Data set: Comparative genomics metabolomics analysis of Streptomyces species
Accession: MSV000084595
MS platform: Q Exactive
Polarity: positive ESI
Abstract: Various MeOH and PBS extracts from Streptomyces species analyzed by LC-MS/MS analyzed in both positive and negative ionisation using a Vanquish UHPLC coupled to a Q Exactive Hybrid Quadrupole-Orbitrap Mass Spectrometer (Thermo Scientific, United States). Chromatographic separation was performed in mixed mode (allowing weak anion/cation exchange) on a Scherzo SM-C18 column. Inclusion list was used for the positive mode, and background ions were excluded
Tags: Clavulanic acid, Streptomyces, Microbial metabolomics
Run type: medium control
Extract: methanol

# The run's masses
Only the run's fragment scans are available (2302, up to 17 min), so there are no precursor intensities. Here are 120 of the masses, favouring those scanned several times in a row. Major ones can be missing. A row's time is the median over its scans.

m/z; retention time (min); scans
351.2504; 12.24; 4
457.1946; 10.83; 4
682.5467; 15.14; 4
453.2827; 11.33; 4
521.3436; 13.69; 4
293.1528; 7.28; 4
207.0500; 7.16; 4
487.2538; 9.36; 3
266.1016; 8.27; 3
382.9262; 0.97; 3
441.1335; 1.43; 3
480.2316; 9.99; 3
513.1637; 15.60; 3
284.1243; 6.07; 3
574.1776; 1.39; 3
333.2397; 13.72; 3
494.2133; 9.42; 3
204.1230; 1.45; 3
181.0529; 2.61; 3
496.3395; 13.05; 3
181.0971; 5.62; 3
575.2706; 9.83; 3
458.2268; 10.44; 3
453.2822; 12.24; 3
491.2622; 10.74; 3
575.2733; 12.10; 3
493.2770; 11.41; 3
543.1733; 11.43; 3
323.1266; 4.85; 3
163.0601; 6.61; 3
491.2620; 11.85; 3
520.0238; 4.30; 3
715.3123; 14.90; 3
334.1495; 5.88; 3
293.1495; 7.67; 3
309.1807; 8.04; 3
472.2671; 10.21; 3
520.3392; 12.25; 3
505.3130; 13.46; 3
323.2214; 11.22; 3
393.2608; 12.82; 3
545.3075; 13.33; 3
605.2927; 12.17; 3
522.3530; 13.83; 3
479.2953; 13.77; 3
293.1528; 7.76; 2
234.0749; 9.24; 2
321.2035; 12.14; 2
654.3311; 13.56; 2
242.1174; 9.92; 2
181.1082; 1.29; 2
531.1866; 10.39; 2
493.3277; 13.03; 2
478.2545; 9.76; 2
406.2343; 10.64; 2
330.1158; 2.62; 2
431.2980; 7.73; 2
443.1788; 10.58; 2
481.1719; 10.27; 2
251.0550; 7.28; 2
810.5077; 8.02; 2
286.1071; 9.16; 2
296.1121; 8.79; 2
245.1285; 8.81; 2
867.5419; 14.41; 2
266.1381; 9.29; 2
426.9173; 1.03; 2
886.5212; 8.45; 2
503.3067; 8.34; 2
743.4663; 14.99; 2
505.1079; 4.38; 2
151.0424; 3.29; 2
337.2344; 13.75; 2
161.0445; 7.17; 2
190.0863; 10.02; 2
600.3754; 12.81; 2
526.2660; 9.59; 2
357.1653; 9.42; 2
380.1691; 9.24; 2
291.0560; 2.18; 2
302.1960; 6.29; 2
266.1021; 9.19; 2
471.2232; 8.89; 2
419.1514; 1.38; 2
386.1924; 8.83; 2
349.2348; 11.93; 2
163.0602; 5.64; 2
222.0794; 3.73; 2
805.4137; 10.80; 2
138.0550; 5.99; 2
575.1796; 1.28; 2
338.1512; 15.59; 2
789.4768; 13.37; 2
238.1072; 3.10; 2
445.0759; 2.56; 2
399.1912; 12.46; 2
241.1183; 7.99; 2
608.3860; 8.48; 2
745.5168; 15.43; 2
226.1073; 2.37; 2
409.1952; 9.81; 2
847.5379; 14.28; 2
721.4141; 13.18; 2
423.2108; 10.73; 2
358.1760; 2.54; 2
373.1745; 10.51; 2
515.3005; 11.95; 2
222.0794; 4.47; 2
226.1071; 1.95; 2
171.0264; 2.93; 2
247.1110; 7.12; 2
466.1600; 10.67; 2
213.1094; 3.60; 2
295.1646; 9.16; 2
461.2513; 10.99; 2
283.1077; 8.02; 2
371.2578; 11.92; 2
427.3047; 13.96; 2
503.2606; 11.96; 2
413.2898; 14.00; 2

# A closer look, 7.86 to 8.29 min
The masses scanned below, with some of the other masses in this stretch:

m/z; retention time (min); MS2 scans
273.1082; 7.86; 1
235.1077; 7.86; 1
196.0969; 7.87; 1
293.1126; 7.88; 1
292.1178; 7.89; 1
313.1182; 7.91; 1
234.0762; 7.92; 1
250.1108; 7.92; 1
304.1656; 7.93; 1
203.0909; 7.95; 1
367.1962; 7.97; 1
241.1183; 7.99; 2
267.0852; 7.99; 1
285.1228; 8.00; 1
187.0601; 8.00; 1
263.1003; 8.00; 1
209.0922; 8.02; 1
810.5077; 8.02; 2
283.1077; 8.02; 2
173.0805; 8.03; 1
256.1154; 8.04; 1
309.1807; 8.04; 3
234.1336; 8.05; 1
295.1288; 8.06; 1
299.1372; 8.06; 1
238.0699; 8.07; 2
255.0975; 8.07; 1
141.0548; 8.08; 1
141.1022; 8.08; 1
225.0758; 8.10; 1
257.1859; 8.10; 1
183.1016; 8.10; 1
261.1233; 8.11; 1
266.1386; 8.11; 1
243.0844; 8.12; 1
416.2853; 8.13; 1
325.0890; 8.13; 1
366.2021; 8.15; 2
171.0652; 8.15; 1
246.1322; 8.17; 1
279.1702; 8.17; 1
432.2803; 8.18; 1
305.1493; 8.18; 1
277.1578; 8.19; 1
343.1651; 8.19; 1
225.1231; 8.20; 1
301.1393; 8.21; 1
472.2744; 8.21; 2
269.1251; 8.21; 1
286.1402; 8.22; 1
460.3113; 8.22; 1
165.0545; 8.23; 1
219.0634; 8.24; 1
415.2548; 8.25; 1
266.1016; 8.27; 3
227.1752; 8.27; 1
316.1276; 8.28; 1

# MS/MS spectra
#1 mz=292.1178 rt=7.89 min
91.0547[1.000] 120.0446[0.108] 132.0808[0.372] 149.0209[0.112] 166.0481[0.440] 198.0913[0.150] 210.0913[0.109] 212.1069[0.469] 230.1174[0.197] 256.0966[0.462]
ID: C15H18NO5+; most likely C15H17NO5 as [M+H]+. No structure assigned.
Peak formulas, by exact mass: m/z 91.0547 C7H7+; m/z 120.0446 C7H6NO+; m/z 132.0808 C9H10N+; m/z 198.0913 C13H12NO+ (C2H6O4 lost); m/z 210.0913 C14H12NO+; m/z 212.1069 C14H14NO+ (CH4O4 lost); m/z 230.1174 C14H16NO2+ (CH2O3 lost); m/z 256.0966 C15H14NO3+ (2 H2O lost)

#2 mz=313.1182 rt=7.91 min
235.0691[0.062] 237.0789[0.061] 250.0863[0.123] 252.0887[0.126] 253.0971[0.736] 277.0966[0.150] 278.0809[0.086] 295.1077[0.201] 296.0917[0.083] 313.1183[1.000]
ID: C17H17N2O4+; most likely C17H16N2O4 as [M+H]+. No structure assigned.
Peak formulas, by exact mass: m/z 250.0863 C16H12NO2+ (CH5NO2 lost); m/z 253.0971 C15H13N2O2+ (C2H4O2 lost); m/z 278.0809 C17H12NO3+ (H2O + NH3 lost); m/z 295.1077 C17H15N2O3+ (H2O lost); m/z 296.0917 C17H14NO4+ (NH3 lost); m/z 313.1183 C17H17N2O4+ precursor

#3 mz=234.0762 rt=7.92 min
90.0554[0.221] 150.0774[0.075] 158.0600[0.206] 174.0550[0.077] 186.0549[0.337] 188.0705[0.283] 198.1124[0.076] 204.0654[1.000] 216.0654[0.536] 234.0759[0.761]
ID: The ion is C12H12NO4+.
Peak formulas, by exact mass: m/z 158.0600 C10H8NO+ (C2H4O3 lost); m/z 174.0550 C10H8NO2+ (C2H4O2 lost); m/z 186.0549 C11H8NO2+ (CH4O2 lost); m/z 188.0705 C11H10NO2+ (CH2O2 lost); m/z 204.0654 C11H10NO3+ (CH2O lost); m/z 216.0654 C12H10NO3+ (H2O lost); m/z 234.0759 C12H12NO4+ precursor

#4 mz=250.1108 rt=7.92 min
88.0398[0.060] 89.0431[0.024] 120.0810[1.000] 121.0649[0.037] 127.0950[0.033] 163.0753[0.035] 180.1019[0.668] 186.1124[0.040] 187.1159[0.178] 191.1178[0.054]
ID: Ranked ion formulas (unconfirmed): C10H20NO4S+, score 0.89. If C10H20NO4S+: peaks explained: 186.1124 C9H16NO3+, 180.1019 C10H14NO2+, 120.0810 C8H10N+, 88.0398 C3H6NO2+. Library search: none.

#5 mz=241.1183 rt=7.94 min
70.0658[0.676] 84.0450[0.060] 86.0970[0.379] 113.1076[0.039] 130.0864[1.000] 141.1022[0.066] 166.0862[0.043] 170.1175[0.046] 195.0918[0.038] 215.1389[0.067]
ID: The ion is C11H17N2O4+.
Peak formulas, by exact mass: m/z 70.0658 C4H8N+; m/z 84.0450 C4H6NO+; m/z 86.0970 C5H12N+; m/z 130.0864 C6H12NO2+; m/z 141.1022 C7H13N2O+; m/z 166.0862 C9H12NO2+ (C2H5NO2 lost); m/z 170.1175 C9H16NO2+ (C2HNO2 lost)

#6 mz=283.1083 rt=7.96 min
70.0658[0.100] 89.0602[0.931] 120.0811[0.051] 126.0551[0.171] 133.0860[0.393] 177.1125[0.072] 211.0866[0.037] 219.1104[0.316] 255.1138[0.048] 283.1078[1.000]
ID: C16H15N2O3+; most likely C16H14N2O3 as [M+H]+. No structure assigned. This scan alone may not settle the call.
Peak formulas, by exact mass: m/z 70.0658 C4H8N+; m/z 120.0811 C8H10N+; m/z 126.0551 C6H8NO2+; m/z 211.0866 C13H11N2O+ (C3H4O2 lost); m/z 255.1138 C15H15N2O2+ (CO lost); m/z 283.1078 C16H15N2O3+ precursor

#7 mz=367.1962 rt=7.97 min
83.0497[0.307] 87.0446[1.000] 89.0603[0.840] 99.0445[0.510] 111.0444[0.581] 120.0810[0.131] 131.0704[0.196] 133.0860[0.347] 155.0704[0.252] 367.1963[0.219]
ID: Ranked ion formulas (unconfirmed): C16H31O9+, score 0.81. Top candidate: [M+H]+ of C16H30O9. If C16H31O9+: fragments: 155.0704 C8H11O3+, 133.0860 C6H13O3+, 131.0704 C6H11O3+, 111.0444 C6H7O2+, 99.0445 C5H7O2+, 89.0603 C4H9O2+, 87.0446 C4H7O2+, 83.0497 C5H7O+. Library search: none.

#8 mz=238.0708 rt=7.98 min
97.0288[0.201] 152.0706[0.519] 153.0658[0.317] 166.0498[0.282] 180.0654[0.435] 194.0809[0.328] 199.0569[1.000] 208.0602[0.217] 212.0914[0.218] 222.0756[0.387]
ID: Ion formula probably C11H12NO5+.
Peak formulas, by exact mass: m/z 97.0288 C5H5O2+; m/z 152.0706 C8H10NO2+ (C3H2O3 lost); m/z 166.0498 C8H8NO3+ (C3H4O2 lost); m/z 180.0654 C9H10NO3+ (C2H2O2 lost); m/z 194.0809 C10H12NO3+ (CO2 lost); m/z 208.0602 C10H10NO4+ (CH2O lost)

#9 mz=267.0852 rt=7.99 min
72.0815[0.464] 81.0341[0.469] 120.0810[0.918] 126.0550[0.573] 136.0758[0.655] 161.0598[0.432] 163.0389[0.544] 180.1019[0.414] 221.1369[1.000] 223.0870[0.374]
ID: Low-mass fragments fit 136.0758 C8H10NO+, 126.0550 C6H8NO2+, 120.0810 C8H10N+, 81.0341 C5H5O+. No confident formula. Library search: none.

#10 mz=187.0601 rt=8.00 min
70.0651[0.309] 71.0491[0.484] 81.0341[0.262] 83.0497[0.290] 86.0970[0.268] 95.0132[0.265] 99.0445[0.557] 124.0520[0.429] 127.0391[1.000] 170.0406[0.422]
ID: Neutral losses: C2H4O2 to 127.0391. Low-mass fragments fit 127.0391 C6H7O3+, 99.0445 C5H7O2+, 95.0132 C5H3O2+, 83.0497 C5H7O+, 81.0341 C5H5O+, 71.0491 C4H7O+. No confident formula. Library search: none.

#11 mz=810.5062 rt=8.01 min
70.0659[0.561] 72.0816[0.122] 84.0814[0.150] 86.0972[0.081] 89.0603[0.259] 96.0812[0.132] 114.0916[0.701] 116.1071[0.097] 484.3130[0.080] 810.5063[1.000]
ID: Low-mass fragments fit 116.1071 C6H14NO+, 114.0916 C6H12NO+, 96.0812 C6H10N+, 89.0603 C4H9O2+, 84.0814 C5H10N+. No confident formula. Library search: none.

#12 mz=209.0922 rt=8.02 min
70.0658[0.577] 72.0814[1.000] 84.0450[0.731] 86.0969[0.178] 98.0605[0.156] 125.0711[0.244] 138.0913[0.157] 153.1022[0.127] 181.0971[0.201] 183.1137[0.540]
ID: Ion formula probably C10H13N2O3+.
Peak formulas, by exact mass: m/z 70.0658 C4H8N+; m/z 72.0814 C4H10N+; m/z 84.0450 C4H6NO+; m/z 98.0605 C5H8NO+; m/z 125.0711 C6H9N2O+ (C4H4O2 lost); m/z 138.0913 C8H12NO+ (C2HNO2 lost); m/z 153.1022 C8H13N2O+ (C2O2 lost); m/z 181.0971 C9H13N2O2+ (CO lost)

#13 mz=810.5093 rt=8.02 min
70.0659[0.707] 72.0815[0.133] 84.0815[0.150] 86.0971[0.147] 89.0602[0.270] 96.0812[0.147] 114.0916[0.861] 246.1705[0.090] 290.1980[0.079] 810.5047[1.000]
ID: Low-mass fragments fit 114.0916 C6H12NO+, 96.0812 C6H10N+, 89.0602 C4H9O2+. No confident formula. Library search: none.

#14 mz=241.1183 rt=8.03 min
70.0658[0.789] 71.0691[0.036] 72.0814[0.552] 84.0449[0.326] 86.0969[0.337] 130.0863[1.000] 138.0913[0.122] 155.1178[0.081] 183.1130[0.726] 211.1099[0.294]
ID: C11H17N2O4+; most likely C11H16N2O4 as [M+H]+. No structure assigned. Likely class: Carboxylic acids and derivatives.
Peak formulas, by exact mass: m/z 70.0658 C4H8N+; m/z 72.0814 C4H10N+; m/z 84.0449 C4H6NO+; m/z 86.0969 C5H12N+; m/z 130.0863 C6H12NO2+; m/z 138.0913 C8H12NO+; m/z 155.1178 C8H15N2O+ (C3H2O3 lost); m/z 183.1130 C9H15N2O2+ (C2H2O2 lost)

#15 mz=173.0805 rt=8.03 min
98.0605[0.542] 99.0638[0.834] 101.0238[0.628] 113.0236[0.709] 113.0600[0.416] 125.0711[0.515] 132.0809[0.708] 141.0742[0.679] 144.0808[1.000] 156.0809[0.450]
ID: Neutral losses: C2H4O2 to 113.0600. Low-mass fragments fit 125.0711 C6H9N2O+, 113.0600 C6H9O2+, 113.0236 C5H5O3+, 101.0238 C4H5O3+, 98.0605 C5H8NO+. No confident formula. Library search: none.

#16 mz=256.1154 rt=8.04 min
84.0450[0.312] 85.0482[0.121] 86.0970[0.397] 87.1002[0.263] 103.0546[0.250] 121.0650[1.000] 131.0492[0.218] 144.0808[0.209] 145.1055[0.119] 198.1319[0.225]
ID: [M+Na]+ of C10H19NO5; best candidate, uncertain: Methyl pantothenate, COC(=O)CCNC(=O)C(O)C(C)(C)CO. Likely class: Carboxylic acids and derivatives. This ion alone may not settle the call.
Peak formulas, by exact mass: m/z 84.0450 C4H6NO+; m/z 86.0970 C5H12N+; m/z 103.0546 C8H7+; m/z 121.0650 C8H9O+; m/z 131.0492 C9H7O+

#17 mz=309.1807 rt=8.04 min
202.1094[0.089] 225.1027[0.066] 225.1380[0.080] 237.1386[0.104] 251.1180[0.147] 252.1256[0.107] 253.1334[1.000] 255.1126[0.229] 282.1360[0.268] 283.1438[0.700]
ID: Ion formula probably C16H25N2O4+. Much of the strong signal is not assigned to this ion.

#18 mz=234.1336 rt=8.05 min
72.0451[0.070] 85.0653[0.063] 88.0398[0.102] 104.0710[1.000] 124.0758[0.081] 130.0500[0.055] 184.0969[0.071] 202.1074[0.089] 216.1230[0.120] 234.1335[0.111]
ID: Comes out with scan 16, and the two masses fit one molecule, C10H19NO5, as [M+Na]+ there and [M+H]+ here. [M+H]+ of C10H19NO5; best candidate, uncertain: Methyl pantothenate, COC(=O)CCNC(=O)C(O)C(C)(C)CO. Likely class: Carboxylic acids and derivatives.
Peak formulas, by exact mass: m/z 72.0451 C3H6NO+; m/z 85.0653 C5H9O+; m/z 88.0398 C3H6NO2+; m/z 104.0710 C4H10NO2+; m/z 124.0758 C7H10NO+; m/z 130.0500 C5H8NO3+; m/z 184.0969 C9H14NO3+; m/z 202.1074 C9H16NO4+ (CH4O lost); m/z 216.1230 C10H18NO4+ (H2O lost); m/z 234.1335 C10H20NO5+ precursor
Ranked candidates for C10H19NO5 [M+H]+: Methyl pantothenate, COC(=O)CCNC(=O)C(O)C(C)(C)CO: 65%; something else: 35%

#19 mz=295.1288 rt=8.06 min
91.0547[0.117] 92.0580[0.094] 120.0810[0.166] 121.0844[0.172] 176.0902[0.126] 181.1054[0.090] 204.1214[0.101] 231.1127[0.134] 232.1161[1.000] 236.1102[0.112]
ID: Ion formula probably C14H19N2O5+.

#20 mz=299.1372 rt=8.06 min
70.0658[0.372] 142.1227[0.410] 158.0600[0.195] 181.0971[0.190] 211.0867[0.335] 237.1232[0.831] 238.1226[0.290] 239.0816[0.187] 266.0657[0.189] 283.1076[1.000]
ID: Low-mass fragments fit 158.0600 C10H8NO+, 142.1227 C8H16NO+. No confident formula. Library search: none.

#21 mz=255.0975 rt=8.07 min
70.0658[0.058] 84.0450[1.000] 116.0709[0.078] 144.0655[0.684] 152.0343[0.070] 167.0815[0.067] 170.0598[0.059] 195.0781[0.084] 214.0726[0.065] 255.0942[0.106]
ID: Ion formula probably C11H15N2O5+. Likely class: Carboxylic acids and derivatives.
Peak formulas, by exact mass: m/z 70.0658 C4H8N+; m/z 84.0450 C4H6NO+; m/z 116.0709 C5H10NO2+; m/z 144.0655 C6H10NO3+; m/z 152.0343 C7H6NO3+; m/z 167.0815 C8H11N2O2+ (C3H4O3 lost)

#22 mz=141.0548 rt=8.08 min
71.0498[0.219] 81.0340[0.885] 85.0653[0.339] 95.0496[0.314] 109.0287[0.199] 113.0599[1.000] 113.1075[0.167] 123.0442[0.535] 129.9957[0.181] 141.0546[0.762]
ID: Formula only (level 4): C7H8O3, [M+H]+.
Peak formulas, by exact mass: m/z 71.0498 C4H7O+ (C3H2O2 lost); m/z 81.0340 C5H5O+ (C2H4O2 lost); m/z 85.0653 C5H9O+ (C2O2 lost); m/z 95.0496 C6H7O+ (CH2O2 lost); m/z 109.0287 C6H5O2+ (CH4O lost); m/z 113.0599 C6H9O2+ (CO lost); m/z 123.0442 C7H7O2+ (H2O lost); m/z 141.0546 C7H9O3+ precursor

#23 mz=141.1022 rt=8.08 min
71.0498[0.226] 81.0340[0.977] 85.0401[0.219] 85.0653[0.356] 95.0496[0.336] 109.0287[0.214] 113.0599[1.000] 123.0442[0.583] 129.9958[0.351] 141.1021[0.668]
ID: C7H13N2O+; most likely C7H12N2O as [M+H]+. No structure assigned.

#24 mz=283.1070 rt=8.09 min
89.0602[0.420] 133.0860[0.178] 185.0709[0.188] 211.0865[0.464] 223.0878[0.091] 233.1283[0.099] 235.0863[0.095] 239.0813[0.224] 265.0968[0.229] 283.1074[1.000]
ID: Likely metal adduct ion.

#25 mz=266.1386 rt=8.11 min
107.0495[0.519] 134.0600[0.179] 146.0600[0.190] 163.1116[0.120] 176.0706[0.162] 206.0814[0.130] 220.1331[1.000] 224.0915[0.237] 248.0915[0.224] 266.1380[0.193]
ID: The ion is C14H20NO4+. Likely class: Organooxygen compounds.
Peak formulas, by exact mass: m/z 107.0495 C7H7O+; m/z 134.0600 C8H8NO+; m/z 146.0600 C9H8NO+; m/z 163.1116 C11H15O+; m/z 176.0706 C10H10NO2+ (C4H10O2 lost); m/z 206.0814 C11H12NO3+ (C3H8O lost); m/z 220.1331 C13H18NO2+ (CH2O2 lost); m/z 224.0915 C11H14NO4+ (C3H6 lost); m/z 266.1380 C14H20NO4+ precursor

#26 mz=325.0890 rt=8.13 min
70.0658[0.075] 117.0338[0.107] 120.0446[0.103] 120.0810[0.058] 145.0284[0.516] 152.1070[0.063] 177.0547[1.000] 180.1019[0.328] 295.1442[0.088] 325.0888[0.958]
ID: Ion formula probably C11H21N2O5S2+. This scan alone may not settle the call.
Peak formulas, by exact mass: m/z 70.0658 C4H8N+; m/z 117.0338 C8H5O+; m/z 120.0446 C7H6NO+; m/z 120.0810 C8H10N+; m/z 145.0284 C9H5O2+; m/z 152.1070 C9H14NO+; m/z 177.0547 C10H9O3+; m/z 180.1019 C10H14NO2+; m/z 325.0888 C11H21N2O5S2+ precursor
Ranked candidates for C11H20N2O5S2 [M+H]+: CC(C)(SSC(C)(C)C(NC=O)C(=O)O)C(N)C(=O)O (in silico): 11%; something else: 89%

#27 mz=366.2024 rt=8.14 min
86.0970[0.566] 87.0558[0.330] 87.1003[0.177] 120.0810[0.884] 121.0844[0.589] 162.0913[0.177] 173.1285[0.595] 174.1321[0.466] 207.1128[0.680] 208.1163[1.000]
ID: The ion is C18H28N3O5+. Likely class: Polypeptides.
Peak formulas, by exact mass: m/z 86.0970 C5H12N+; m/z 87.0558 C3H7N2O+; m/z 120.0810 C8H10N+; m/z 162.0913 C10H12NO+; m/z 173.1285 C8H17N2O2+; m/z 207.1128 C11H15N2O2+

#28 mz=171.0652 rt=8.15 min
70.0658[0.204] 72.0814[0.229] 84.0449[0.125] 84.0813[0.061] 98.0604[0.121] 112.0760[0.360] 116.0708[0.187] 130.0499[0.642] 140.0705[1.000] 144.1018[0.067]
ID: Low-mass fragments fit 130.0499 C5H8NO3+, 98.0604 C5H8NO+. No confident formula. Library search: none.

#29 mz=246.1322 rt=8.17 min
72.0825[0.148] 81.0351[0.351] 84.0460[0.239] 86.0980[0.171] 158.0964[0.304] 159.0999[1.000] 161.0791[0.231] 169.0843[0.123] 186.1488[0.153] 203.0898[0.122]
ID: Low-mass fragments fit 158.0964 C11H12N+. No confident formula. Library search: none.

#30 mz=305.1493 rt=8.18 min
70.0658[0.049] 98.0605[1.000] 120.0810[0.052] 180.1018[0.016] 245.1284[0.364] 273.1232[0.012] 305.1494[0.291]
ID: The ion is C16H21N2O4+. Likely class: Carboxylic acids and derivatives.
Peak formulas, by exact mass: m/z 70.0658 C4H8N+; m/z 98.0605 C5H8NO+; m/z 120.0810 C8H10N+; m/z 245.1284 C14H17N2O2+ (C2H4O2 lost); m/z 305.1494 C16H21N2O4+ precursor

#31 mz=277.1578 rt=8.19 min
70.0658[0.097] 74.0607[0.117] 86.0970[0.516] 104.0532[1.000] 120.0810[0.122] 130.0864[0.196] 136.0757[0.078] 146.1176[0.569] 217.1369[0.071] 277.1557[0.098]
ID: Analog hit: Met-Leu | CSCCC(N)C(=O)NC(CC(C)C)C(=O)O | [M+H]+ | delta +14.0157 | +CH2. So [M+H]+ of C12H24N2O3S. The formula is firmer than the structure.
Peak formulas, by exact mass: m/z 70.0658 C4H8N+; m/z 74.0607 C3H8NO+; m/z 86.0970 C5H12N+; m/z 104.0532 C4H10NS+; m/z 120.0810 C8H10N+; m/z 130.0864 C6H12NO2+; m/z 146.1176 C7H16NO2+; m/z 217.1369 C10H21N2OS+ (C2H4O2 lost); m/z 277.1557 C12H25N2O3S+ precursor

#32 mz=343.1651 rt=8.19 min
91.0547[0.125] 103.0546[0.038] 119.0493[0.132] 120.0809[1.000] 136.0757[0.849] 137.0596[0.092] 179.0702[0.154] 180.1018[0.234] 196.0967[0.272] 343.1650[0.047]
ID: C19H23N2O4+; most likely C19H22N2O4 as [M+H]+. No structure assigned. Likely class: Carboxylic acids and derivatives.
Peak formulas, by exact mass: m/z 91.0547 C7H7+; m/z 119.0493 C8H7O+; m/z 120.0809 C8H10N+; m/z 136.0757 C8H10NO+; m/z 137.0596 C8H9O2+; m/z 179.0702 C10H11O3+; m/z 180.1018 C10H14NO2+; m/z 196.0967 C10H14NO3+; m/z 343.1650 C19H23N2O4+ precursor
Ranked candidates for C19H22N2O4 [M+H]+: COC(=O)C(Cc1ccc(O)cc1)NC(=O)C(N)Cc1ccccc1 (in silico): 19%; something else: 81%

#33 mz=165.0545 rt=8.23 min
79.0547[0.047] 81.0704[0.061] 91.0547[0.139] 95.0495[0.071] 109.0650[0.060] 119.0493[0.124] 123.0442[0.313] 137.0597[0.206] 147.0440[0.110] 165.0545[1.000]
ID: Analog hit: Hydroxyphenyllactic acid | O=C(O)C(O)Cc1ccc(O)cc1 | [M+H]+ | delta -18.0106 | -H2O. That gives C9H9O3+. Suggests water lost: an anhydro form, or an in-source dehydration ion of the same compound. The link is tentative.
Peak formulas, by exact mass: m/z 79.0547 C6H7+ (C3H2O3 lost); m/z 81.0704 C6H9+ (C3O3 lost); m/z 91.0547 C7H7+ (C2H2O3 lost); m/z 95.0495 C6H7O+ (C3H2O2 lost); m/z 109.0650 C7H9O+ (C2O2 lost); m/z 119.0493 C8H7O+ (CH2O2 lost); m/z 123.0442 C7H7O2+ (C2H2O lost); m/z 137.0597 C8H9O2+ (CO lost); m/z 147.0440 C9H7O2+ (H2O lost); m/z 165.0545 C9H9O3+ precursor

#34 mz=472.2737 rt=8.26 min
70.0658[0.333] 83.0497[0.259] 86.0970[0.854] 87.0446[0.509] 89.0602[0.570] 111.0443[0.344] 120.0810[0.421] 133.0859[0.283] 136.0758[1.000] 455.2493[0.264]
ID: Ion formula probably C20H42NO11+. This scan alone may not settle the call.
Peak formulas, by exact mass: m/z 83.0497 C5H7O+; m/z 87.0446 C4H7O2+; m/z 89.0602 C4H9O2+; m/z 111.0443 C6H7O2+; m/z 133.0859 C6H13O3+; m/z 455.2493 C20H39O11+ (NH3 lost)

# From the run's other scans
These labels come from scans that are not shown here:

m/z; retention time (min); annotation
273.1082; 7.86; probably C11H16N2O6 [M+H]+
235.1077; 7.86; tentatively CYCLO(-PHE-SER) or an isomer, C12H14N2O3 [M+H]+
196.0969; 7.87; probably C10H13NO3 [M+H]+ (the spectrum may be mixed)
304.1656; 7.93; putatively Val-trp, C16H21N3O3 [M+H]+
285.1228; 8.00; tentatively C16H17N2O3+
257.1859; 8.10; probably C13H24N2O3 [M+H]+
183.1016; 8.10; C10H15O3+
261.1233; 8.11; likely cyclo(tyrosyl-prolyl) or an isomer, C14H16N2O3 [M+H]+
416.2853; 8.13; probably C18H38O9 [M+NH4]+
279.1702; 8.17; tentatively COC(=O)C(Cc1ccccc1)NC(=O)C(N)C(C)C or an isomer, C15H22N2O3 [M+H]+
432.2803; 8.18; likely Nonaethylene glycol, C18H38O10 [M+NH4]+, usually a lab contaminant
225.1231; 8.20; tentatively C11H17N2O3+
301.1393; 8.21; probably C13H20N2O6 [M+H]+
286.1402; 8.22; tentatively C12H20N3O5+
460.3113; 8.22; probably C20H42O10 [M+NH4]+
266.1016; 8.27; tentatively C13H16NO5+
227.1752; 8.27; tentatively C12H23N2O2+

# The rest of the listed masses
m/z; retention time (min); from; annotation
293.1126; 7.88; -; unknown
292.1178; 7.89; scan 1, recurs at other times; probably C15H17NO5 [M+H]+ (perhaps background, or a peak's tail)
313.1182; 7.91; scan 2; probably C17H16N2O4 [M+H]+
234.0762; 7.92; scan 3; C12H12NO4+
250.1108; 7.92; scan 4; unknown
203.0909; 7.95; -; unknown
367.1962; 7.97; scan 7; unknown
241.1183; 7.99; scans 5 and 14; probably C11H16N2O4 [M+H]+
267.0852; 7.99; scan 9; unknown
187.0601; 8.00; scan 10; unknown
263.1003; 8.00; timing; probably [M+Na]+ of the molecule that gives 241.1183 (C11H16N2O4)
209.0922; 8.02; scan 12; tentatively C10H13N2O3+
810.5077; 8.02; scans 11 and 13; unknown
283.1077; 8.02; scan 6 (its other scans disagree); probably C16H14N2O3 [M+H]+
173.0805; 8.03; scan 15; unknown
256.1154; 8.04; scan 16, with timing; probably [M+Na]+ of the molecule that gives 234.1336 (tentatively Methyl pantothenate)
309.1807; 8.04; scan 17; tentatively C16H25N2O4+ (the spectrum may be mixed)
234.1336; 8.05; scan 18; tentatively Methyl pantothenate, C10H19NO5 [M+H]+
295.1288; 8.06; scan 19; tentatively C14H19N2O5+
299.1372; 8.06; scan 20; unknown
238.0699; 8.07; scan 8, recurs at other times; tentatively C11H12NO5+ (perhaps background, or a peak's tail)
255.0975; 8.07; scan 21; tentatively C11H15N2O5+
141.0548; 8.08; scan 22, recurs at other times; probably C7H8O3 [M+H]+ (perhaps background, or a peak's tail)
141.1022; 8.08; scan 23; probably C7H12N2O [M+H]+
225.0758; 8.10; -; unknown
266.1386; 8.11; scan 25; C14H20NO4+
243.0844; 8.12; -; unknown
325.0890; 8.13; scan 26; tentatively C11H21N2O5S2+
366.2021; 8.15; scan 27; C18H28N3O5+
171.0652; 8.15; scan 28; unknown
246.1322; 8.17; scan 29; unknown
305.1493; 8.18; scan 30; C16H21N2O4+
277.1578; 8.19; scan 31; probably C12H24N2O3S [M+H]+
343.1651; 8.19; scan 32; probably C19H22N2O4 [M+H]+
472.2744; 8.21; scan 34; tentatively C20H42NO11+
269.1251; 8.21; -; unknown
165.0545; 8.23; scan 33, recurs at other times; C9H9O3+ (perhaps background, or a peak's tail)
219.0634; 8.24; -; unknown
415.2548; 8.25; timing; probably [M+H]+ of the molecule that gives 432.2803 (likely Nonaethylene glycol), usually a lab contaminant
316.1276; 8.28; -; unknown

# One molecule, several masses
- At 7.99 min, 2 masses probably come from one molecule, C11H16N2O4: 241.1183 [M+H]+ and 263.1003 [M+Na]+.
- At 8.05 min, 2 masses probably come from one molecule, tentatively Methyl pantothenate (C10H19NO5): 234.1336 [M+H]+ and 256.1154 [M+Na]+.
- At 8.18 min, 2 masses probably come from one molecule, likely Nonaethylene glycol (C18H38O10), usually a lab contaminant: 432.2803 [M+NH4]+ and 415.2548 [M+H]+.